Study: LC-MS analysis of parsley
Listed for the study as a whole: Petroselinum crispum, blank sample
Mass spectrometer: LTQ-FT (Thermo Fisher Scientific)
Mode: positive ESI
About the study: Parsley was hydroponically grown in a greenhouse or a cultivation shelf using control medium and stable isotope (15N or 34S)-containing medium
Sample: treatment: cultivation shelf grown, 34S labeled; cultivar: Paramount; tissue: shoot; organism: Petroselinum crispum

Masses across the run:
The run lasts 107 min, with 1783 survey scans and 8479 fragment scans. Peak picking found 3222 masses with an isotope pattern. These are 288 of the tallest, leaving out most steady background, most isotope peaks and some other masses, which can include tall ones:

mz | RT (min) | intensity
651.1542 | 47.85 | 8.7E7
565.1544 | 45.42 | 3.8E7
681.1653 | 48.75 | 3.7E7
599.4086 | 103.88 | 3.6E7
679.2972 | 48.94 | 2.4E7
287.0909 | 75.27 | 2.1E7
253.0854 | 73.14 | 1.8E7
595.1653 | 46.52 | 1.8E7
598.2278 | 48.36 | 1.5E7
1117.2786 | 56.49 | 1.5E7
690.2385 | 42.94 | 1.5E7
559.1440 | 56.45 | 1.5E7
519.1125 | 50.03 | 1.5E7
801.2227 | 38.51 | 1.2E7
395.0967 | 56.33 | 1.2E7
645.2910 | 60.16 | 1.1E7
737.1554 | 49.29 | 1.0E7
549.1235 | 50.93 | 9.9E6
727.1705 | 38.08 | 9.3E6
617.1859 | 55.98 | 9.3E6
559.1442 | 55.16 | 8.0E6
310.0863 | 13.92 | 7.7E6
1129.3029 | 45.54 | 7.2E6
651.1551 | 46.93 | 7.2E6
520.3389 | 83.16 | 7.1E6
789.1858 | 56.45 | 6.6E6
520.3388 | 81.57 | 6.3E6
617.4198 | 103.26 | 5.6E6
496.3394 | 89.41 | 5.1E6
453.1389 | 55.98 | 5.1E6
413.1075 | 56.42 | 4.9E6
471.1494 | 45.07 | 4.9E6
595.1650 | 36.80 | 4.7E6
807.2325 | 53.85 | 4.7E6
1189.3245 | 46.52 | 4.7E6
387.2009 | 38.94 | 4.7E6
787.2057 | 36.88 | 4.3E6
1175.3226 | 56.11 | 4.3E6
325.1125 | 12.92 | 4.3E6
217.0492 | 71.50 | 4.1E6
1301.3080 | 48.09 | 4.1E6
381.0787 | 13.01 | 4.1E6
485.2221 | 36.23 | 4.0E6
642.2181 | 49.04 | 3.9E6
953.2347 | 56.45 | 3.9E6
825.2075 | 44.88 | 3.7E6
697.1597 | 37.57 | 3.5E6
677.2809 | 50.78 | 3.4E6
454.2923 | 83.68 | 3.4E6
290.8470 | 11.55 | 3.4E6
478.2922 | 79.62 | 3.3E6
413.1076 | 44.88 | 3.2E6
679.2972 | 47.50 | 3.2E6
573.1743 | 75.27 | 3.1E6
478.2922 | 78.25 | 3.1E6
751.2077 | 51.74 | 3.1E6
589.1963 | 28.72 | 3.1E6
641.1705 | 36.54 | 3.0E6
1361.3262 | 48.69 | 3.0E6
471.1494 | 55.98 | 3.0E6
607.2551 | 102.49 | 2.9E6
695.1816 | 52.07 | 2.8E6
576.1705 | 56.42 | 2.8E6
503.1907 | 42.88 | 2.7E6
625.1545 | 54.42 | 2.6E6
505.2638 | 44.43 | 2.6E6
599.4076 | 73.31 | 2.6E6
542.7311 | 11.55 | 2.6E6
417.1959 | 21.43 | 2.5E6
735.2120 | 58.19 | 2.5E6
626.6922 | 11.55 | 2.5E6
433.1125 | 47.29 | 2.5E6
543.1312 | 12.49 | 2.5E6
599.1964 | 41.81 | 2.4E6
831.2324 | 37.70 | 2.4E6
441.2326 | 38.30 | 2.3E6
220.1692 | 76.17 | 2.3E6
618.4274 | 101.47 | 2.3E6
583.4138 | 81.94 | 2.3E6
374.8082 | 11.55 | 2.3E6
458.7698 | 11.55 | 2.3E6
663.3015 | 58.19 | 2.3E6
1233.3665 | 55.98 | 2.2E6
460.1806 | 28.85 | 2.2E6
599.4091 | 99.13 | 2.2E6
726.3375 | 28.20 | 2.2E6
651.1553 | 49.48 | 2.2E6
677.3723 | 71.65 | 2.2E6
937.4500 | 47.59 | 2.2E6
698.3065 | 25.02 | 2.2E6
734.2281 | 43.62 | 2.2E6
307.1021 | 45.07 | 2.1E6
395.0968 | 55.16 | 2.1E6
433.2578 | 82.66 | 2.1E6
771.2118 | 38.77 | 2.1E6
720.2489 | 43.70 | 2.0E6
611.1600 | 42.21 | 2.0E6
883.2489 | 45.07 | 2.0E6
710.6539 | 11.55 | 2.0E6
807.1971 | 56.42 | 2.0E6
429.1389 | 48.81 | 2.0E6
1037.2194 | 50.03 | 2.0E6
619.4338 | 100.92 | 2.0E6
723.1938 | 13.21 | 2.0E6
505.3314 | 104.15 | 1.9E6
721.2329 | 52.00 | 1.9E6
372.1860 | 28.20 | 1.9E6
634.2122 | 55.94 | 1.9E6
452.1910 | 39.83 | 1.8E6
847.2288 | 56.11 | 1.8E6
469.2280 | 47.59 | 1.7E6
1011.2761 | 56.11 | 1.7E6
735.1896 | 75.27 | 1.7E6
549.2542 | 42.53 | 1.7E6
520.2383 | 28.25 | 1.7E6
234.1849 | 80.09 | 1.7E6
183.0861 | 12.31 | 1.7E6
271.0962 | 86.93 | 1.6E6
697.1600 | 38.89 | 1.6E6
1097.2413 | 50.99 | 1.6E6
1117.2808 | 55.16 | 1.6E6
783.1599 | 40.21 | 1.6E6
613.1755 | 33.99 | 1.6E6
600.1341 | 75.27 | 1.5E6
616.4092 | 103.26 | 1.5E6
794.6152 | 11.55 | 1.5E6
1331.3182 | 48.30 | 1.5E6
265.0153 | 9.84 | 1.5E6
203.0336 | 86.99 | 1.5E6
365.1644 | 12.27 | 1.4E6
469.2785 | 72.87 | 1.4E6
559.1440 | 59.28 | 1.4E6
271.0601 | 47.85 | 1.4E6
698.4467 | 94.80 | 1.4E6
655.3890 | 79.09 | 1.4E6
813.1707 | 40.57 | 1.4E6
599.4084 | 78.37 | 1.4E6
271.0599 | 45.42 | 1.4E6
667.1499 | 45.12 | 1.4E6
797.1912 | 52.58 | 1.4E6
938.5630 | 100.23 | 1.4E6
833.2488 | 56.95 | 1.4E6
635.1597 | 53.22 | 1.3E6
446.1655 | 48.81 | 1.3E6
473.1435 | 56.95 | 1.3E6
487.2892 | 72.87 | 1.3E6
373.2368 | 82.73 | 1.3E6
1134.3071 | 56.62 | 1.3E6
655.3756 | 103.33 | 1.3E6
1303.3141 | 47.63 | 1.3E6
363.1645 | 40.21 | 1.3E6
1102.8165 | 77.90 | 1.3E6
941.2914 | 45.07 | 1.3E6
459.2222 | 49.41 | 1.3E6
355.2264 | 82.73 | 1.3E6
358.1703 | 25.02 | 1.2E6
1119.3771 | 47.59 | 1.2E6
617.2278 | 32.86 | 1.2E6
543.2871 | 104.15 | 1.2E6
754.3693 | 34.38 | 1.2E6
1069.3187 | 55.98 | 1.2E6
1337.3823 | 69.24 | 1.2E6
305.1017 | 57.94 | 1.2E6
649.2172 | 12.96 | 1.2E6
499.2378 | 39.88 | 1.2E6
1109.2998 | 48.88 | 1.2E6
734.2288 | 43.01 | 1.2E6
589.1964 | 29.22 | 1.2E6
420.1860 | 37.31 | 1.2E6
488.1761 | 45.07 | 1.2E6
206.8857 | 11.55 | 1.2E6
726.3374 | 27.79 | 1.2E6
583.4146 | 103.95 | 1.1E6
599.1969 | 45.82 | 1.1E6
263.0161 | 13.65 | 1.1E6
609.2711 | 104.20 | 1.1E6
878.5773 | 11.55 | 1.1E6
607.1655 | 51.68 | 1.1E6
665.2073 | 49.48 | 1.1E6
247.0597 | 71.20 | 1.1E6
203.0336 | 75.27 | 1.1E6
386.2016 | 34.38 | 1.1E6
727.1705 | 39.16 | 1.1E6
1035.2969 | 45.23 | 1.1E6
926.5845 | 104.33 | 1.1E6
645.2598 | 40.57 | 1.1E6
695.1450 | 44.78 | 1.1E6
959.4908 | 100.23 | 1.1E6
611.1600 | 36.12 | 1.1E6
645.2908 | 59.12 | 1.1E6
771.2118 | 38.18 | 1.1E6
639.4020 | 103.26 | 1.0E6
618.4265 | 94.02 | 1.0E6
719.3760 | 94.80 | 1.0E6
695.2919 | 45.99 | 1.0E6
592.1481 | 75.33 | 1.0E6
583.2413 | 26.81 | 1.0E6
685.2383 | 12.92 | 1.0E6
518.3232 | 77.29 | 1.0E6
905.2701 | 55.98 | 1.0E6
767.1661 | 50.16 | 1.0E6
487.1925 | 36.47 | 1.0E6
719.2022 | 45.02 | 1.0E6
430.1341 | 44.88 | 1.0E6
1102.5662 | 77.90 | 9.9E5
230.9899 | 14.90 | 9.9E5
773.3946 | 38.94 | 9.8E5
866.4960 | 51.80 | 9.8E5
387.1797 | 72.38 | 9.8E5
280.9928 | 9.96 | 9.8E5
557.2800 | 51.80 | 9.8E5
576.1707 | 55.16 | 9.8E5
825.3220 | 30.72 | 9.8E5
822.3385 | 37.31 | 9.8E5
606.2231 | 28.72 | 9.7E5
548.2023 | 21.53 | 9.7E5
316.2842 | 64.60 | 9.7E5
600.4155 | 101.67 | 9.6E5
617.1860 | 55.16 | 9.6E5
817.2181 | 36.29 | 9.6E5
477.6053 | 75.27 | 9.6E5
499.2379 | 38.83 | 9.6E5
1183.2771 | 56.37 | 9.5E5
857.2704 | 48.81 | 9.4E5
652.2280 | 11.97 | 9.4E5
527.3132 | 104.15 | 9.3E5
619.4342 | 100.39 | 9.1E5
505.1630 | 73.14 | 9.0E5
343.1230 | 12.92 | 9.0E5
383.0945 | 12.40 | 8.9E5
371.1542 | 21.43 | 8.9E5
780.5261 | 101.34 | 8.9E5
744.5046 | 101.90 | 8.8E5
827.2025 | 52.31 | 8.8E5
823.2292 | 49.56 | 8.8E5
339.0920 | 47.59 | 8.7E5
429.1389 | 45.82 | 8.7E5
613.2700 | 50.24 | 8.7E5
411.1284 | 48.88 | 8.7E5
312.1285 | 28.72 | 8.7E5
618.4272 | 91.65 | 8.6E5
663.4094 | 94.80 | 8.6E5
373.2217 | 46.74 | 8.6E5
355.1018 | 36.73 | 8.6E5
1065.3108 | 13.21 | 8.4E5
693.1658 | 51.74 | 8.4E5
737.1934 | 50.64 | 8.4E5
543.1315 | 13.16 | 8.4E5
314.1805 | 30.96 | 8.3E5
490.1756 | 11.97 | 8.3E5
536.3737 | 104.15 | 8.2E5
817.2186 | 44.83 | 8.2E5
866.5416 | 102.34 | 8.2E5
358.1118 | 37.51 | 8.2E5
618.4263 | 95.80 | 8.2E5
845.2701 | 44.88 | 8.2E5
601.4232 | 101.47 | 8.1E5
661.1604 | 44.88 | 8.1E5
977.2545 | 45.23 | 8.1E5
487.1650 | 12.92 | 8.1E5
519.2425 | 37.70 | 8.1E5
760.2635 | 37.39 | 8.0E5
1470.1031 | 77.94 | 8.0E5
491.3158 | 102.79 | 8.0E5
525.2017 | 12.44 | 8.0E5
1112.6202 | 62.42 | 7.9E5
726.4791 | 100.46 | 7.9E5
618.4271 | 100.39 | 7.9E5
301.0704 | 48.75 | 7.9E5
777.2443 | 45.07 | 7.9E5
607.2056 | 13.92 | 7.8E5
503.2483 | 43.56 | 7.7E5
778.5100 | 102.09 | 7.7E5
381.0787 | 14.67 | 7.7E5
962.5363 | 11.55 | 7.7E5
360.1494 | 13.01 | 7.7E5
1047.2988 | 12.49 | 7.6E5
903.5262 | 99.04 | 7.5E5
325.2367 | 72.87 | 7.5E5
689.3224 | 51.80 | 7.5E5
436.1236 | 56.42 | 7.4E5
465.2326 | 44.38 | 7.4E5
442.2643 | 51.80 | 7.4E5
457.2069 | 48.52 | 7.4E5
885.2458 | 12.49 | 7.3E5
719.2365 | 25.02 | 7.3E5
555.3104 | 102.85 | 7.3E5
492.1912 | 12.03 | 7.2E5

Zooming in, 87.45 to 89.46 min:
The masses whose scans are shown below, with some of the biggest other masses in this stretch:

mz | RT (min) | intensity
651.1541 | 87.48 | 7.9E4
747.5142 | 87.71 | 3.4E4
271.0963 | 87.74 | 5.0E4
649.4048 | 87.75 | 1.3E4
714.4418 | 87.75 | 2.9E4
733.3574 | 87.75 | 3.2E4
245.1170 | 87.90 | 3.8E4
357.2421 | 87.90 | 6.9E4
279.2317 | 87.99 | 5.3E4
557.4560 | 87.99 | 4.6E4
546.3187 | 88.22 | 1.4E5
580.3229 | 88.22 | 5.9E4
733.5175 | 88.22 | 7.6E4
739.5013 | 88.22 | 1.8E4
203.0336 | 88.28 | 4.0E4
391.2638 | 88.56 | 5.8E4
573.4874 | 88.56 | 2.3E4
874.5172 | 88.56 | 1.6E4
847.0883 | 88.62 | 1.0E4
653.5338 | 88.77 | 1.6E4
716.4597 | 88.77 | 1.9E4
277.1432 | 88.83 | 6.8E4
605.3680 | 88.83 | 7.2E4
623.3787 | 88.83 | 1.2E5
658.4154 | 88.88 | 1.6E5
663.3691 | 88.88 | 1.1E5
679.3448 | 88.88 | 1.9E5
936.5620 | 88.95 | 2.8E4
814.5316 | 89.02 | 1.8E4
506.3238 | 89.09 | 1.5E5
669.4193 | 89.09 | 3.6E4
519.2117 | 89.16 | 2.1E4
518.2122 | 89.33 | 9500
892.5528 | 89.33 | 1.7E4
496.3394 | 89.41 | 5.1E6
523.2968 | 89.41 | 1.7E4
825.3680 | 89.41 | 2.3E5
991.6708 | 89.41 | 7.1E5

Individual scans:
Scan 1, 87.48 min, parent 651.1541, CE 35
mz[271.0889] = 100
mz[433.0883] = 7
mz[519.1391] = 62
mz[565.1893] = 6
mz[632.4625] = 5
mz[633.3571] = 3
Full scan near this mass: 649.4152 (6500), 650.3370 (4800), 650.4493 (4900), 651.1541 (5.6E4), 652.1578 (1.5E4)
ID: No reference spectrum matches. Ranked ion formulas (unconfirmed): C40H25F2N2O3S+ 0.24.

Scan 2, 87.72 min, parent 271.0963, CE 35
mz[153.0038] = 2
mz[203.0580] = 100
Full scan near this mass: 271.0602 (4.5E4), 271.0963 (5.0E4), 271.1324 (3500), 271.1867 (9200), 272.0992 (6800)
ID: The ion is C16H15O4+. A better scan would help confirm this. Some main peaks are unassigned, so the spectrum may be mixed. The spectrum may be mixed.

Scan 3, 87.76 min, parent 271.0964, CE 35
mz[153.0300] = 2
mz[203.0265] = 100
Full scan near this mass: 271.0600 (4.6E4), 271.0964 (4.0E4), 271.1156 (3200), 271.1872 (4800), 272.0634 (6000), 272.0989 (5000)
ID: The ion is C16H15O4+. A better scan would help confirm this. Some main peaks are unassigned, so the spectrum may be mixed. The spectrum may be mixed.

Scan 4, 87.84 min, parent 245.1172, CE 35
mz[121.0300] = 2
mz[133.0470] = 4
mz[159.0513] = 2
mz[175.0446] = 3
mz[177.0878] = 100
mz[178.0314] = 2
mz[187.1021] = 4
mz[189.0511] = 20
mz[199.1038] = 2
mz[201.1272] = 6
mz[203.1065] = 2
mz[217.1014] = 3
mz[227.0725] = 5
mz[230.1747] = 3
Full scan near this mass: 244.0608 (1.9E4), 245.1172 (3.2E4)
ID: Tentative composition C15H17O3+. Some main peaks are unassigned, so the spectrum may be mixed.

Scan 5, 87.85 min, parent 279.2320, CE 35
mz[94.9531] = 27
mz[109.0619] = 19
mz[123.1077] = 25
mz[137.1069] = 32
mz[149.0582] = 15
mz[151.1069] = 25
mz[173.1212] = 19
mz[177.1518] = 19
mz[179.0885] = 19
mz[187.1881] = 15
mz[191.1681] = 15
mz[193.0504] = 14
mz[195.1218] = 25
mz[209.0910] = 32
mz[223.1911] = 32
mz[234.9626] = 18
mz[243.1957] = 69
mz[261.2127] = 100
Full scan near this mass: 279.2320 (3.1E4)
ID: Tentative composition C18H31O2+. A better scan would help confirm this. Some main peaks are unassigned, so the spectrum may be mixed.

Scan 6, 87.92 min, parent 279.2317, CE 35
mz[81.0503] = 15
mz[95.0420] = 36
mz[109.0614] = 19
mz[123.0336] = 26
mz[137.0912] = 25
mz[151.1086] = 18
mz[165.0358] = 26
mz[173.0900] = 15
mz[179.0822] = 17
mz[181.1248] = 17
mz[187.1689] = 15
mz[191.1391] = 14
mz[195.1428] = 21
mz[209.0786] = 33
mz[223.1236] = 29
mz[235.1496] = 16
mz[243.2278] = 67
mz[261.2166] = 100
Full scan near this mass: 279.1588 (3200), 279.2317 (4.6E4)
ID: Tentative composition C18H31O2+. Some main peaks are unassigned, so the spectrum may be mixed.

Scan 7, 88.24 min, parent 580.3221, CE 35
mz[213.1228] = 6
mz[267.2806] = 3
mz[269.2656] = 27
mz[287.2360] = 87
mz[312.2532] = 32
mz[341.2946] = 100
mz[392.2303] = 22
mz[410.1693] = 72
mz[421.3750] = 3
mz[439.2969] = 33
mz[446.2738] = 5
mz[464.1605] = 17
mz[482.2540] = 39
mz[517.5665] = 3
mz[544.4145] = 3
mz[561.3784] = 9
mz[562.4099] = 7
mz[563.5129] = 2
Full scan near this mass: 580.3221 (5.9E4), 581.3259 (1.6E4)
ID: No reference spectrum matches. Ranked ion formulas (unconfirmed): C29H46N3O9+ 0.34.

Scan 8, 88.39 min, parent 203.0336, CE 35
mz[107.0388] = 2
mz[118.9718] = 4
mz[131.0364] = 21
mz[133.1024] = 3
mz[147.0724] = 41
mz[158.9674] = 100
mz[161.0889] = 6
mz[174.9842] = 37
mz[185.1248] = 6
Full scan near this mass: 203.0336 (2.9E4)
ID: Reads as inorganic or metal-containing ion. A better scan would help confirm this. Confidence 0.78.

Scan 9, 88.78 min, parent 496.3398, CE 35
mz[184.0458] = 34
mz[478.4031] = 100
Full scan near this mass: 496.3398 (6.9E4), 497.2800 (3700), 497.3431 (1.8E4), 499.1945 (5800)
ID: Tentative composition C24H51NO7P+. Some main peaks are unassigned, so the spectrum may be mixed.

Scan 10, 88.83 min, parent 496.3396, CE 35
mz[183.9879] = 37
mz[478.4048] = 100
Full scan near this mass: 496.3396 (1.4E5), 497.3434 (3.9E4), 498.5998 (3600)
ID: Tentative composition C24H51NO7P+. A better scan would help confirm this. Some main peaks are unassigned, so the spectrum may be mixed.

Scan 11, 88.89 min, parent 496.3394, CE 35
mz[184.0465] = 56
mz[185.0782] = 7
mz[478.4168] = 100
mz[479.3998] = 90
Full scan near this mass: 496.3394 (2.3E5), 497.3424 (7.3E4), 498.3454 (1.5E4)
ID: Tentative composition C24H51NO7P+. A better scan would help confirm this. Some main peaks are unassigned, so the spectrum may be mixed.

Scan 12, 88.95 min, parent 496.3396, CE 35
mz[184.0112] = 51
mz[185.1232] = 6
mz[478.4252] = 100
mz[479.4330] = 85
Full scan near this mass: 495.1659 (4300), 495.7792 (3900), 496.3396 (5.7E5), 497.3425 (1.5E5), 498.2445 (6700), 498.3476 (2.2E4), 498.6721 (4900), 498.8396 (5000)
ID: Tentative composition C24H51NO7P+. A better scan would help confirm this. Some main peaks are unassigned, so the spectrum may be mixed.

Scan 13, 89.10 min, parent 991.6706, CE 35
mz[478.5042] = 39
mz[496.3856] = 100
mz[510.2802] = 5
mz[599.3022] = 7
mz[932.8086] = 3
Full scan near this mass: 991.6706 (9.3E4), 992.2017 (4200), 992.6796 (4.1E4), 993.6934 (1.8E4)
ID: Tentatively the lipid LPC 16:0 (C24H50NO7P, [2M+H]+). This ion alone may not settle the call. Confidence 0.50.
Assigned peaks: m/z 496.3856 C25H54NO8+

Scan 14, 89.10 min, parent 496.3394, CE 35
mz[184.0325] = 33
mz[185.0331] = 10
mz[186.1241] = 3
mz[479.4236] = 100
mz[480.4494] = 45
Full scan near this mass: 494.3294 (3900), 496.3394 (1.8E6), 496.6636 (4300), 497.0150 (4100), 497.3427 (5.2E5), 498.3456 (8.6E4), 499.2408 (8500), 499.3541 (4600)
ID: Tentative composition C24H51NO7P+. A better scan would help confirm this. Some main peaks are unassigned, so the spectrum may be mixed.

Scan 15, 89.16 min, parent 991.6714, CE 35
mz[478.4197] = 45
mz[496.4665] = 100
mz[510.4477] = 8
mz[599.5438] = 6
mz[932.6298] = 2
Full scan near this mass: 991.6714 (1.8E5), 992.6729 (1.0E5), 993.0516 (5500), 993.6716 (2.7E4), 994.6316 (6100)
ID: Tentative composition C48H101N2O14P2+. This ion alone may not settle the call. Confidence 0.59.

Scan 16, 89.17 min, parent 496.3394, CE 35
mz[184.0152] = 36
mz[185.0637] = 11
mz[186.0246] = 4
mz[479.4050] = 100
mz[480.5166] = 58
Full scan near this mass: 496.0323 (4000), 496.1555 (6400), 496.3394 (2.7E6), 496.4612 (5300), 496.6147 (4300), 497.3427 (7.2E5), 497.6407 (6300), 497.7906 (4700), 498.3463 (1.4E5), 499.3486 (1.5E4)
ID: Tentative composition C24H51NO7P+. A better scan would help confirm this. Some main peaks are unassigned, so the spectrum may be mixed.

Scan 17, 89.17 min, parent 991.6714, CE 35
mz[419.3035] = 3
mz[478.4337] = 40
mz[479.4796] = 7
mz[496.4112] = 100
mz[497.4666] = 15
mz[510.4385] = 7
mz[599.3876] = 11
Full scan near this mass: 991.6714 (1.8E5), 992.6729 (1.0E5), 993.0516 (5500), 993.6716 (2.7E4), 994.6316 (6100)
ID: Tentative composition C48H101N2O14P2+. This ion alone may not settle the call. Confidence 0.51.
Assigned peaks: m/z 496.4112 C26H59NO5P+; m/z 497.4666 C30H61N2O3+

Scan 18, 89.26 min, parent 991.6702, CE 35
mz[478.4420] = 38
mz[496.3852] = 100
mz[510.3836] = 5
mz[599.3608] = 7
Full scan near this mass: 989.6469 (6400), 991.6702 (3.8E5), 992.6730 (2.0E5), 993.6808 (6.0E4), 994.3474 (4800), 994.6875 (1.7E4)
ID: Tentatively the lipid LPC 16:0 (C24H50NO7P, [2M+H]+). This ion alone may not settle the call. Confidence 0.59.
Assigned peaks: m/z 478.4420 C34H56N+; m/z 510.3836 C26H58NO4P2+; m/z 599.3608 C27H57N2O8P2+

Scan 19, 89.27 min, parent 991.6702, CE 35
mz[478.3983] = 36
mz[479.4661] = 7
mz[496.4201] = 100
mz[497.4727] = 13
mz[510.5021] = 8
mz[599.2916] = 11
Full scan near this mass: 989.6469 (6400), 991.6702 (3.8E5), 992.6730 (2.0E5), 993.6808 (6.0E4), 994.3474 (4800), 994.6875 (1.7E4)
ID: Tentatively the lipid LPC 16:0 (C24H50NO7P, [2M+H]+). This ion alone may not settle the call. Confidence 0.59.
Assigned peaks: m/z 497.4727 C35H61O+; m/z 510.5021 C36H64N+

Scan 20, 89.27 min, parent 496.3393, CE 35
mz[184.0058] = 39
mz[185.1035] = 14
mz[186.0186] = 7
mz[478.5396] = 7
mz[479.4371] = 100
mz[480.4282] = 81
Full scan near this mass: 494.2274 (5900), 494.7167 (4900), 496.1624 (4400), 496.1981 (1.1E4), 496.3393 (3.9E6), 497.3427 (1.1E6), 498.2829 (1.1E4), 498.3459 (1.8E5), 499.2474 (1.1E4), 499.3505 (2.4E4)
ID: Tentative composition C24H51NO7P+. A better scan would help confirm this. Some main peaks are unassigned, so the spectrum may be mixed.

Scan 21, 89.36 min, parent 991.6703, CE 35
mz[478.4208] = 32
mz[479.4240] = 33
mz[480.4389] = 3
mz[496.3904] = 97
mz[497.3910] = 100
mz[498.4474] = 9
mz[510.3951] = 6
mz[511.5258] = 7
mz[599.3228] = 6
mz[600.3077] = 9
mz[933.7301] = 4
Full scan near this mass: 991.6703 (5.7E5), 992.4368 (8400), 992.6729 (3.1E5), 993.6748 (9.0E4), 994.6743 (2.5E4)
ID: Tentatively the lipid LPC 16:0 (C24H50NO7P, [2M+H]+). This ion alone may not settle the call. Confidence 0.64.
Assigned peaks: m/z 496.3904 C29H55NO3P+; m/z 510.3951 C33H52NO3+; m/z 511.5258 C37H67+

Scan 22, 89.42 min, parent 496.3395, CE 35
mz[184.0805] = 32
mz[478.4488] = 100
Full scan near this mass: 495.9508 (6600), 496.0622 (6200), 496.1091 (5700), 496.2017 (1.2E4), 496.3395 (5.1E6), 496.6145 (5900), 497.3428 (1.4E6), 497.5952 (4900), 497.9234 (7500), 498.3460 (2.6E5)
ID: Tentative composition C24H51NO7P+. A better scan would help confirm this. Some main peaks are unassigned, so the spectrum may be mixed.

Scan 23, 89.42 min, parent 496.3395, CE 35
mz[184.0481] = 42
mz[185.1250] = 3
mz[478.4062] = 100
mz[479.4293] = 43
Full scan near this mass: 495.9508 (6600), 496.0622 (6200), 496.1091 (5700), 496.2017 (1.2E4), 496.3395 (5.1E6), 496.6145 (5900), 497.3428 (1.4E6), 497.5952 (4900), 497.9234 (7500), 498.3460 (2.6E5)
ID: Tentative composition C24H51NO7P+. A better scan would help confirm this. Some main peaks are unassigned, so the spectrum may be mixed.

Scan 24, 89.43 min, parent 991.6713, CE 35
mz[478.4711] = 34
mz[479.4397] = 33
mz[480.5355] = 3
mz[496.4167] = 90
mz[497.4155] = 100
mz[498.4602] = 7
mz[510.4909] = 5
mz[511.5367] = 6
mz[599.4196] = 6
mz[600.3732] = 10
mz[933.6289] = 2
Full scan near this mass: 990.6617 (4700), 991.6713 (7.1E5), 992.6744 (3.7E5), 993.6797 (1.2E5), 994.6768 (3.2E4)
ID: Tentatively the lipid LPC 16:0 (C24H50NO7P, [2M+H]+). This ion alone may not settle the call. Confidence 0.63.
Assigned peaks: m/z 599.4196 C30H65O7P2+

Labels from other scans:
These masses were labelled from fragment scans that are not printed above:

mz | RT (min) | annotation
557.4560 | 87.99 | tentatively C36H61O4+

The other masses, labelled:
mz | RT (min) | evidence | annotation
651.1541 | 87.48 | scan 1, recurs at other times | unassigned (perhaps background, or a peak's tail)
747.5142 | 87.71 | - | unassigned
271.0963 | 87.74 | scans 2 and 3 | probably C16H15O4+ (the spectrum may be mixed)
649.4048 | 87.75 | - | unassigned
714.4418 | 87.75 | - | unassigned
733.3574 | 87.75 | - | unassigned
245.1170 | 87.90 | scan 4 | tentatively C15H17O3+ (the spectrum may be mixed)
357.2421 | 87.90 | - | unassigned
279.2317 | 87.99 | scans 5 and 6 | tentatively C18H31O2+ (the spectrum may be mixed)
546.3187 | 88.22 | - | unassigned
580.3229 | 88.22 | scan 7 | unassigned
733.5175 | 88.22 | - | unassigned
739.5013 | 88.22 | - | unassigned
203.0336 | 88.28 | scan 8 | probably an inorganic or metal-containing ion
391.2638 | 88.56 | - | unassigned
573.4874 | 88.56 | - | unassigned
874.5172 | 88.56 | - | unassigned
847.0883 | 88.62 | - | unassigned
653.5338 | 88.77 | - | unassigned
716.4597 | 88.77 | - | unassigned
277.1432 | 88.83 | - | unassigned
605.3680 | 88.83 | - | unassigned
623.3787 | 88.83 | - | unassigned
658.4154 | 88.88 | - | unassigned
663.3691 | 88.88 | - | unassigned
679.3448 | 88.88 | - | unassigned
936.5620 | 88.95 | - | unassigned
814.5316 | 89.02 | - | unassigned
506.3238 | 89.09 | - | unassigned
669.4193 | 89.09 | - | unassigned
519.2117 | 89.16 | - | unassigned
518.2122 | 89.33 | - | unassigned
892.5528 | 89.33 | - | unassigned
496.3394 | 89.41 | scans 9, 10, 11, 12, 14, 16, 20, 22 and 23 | tentatively C24H51NO7P+ (the spectrum may be mixed)
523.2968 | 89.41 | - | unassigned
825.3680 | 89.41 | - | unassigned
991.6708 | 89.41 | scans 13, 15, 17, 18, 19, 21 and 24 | tentatively LPC 16:0, C24H50NO7P [2M+H]+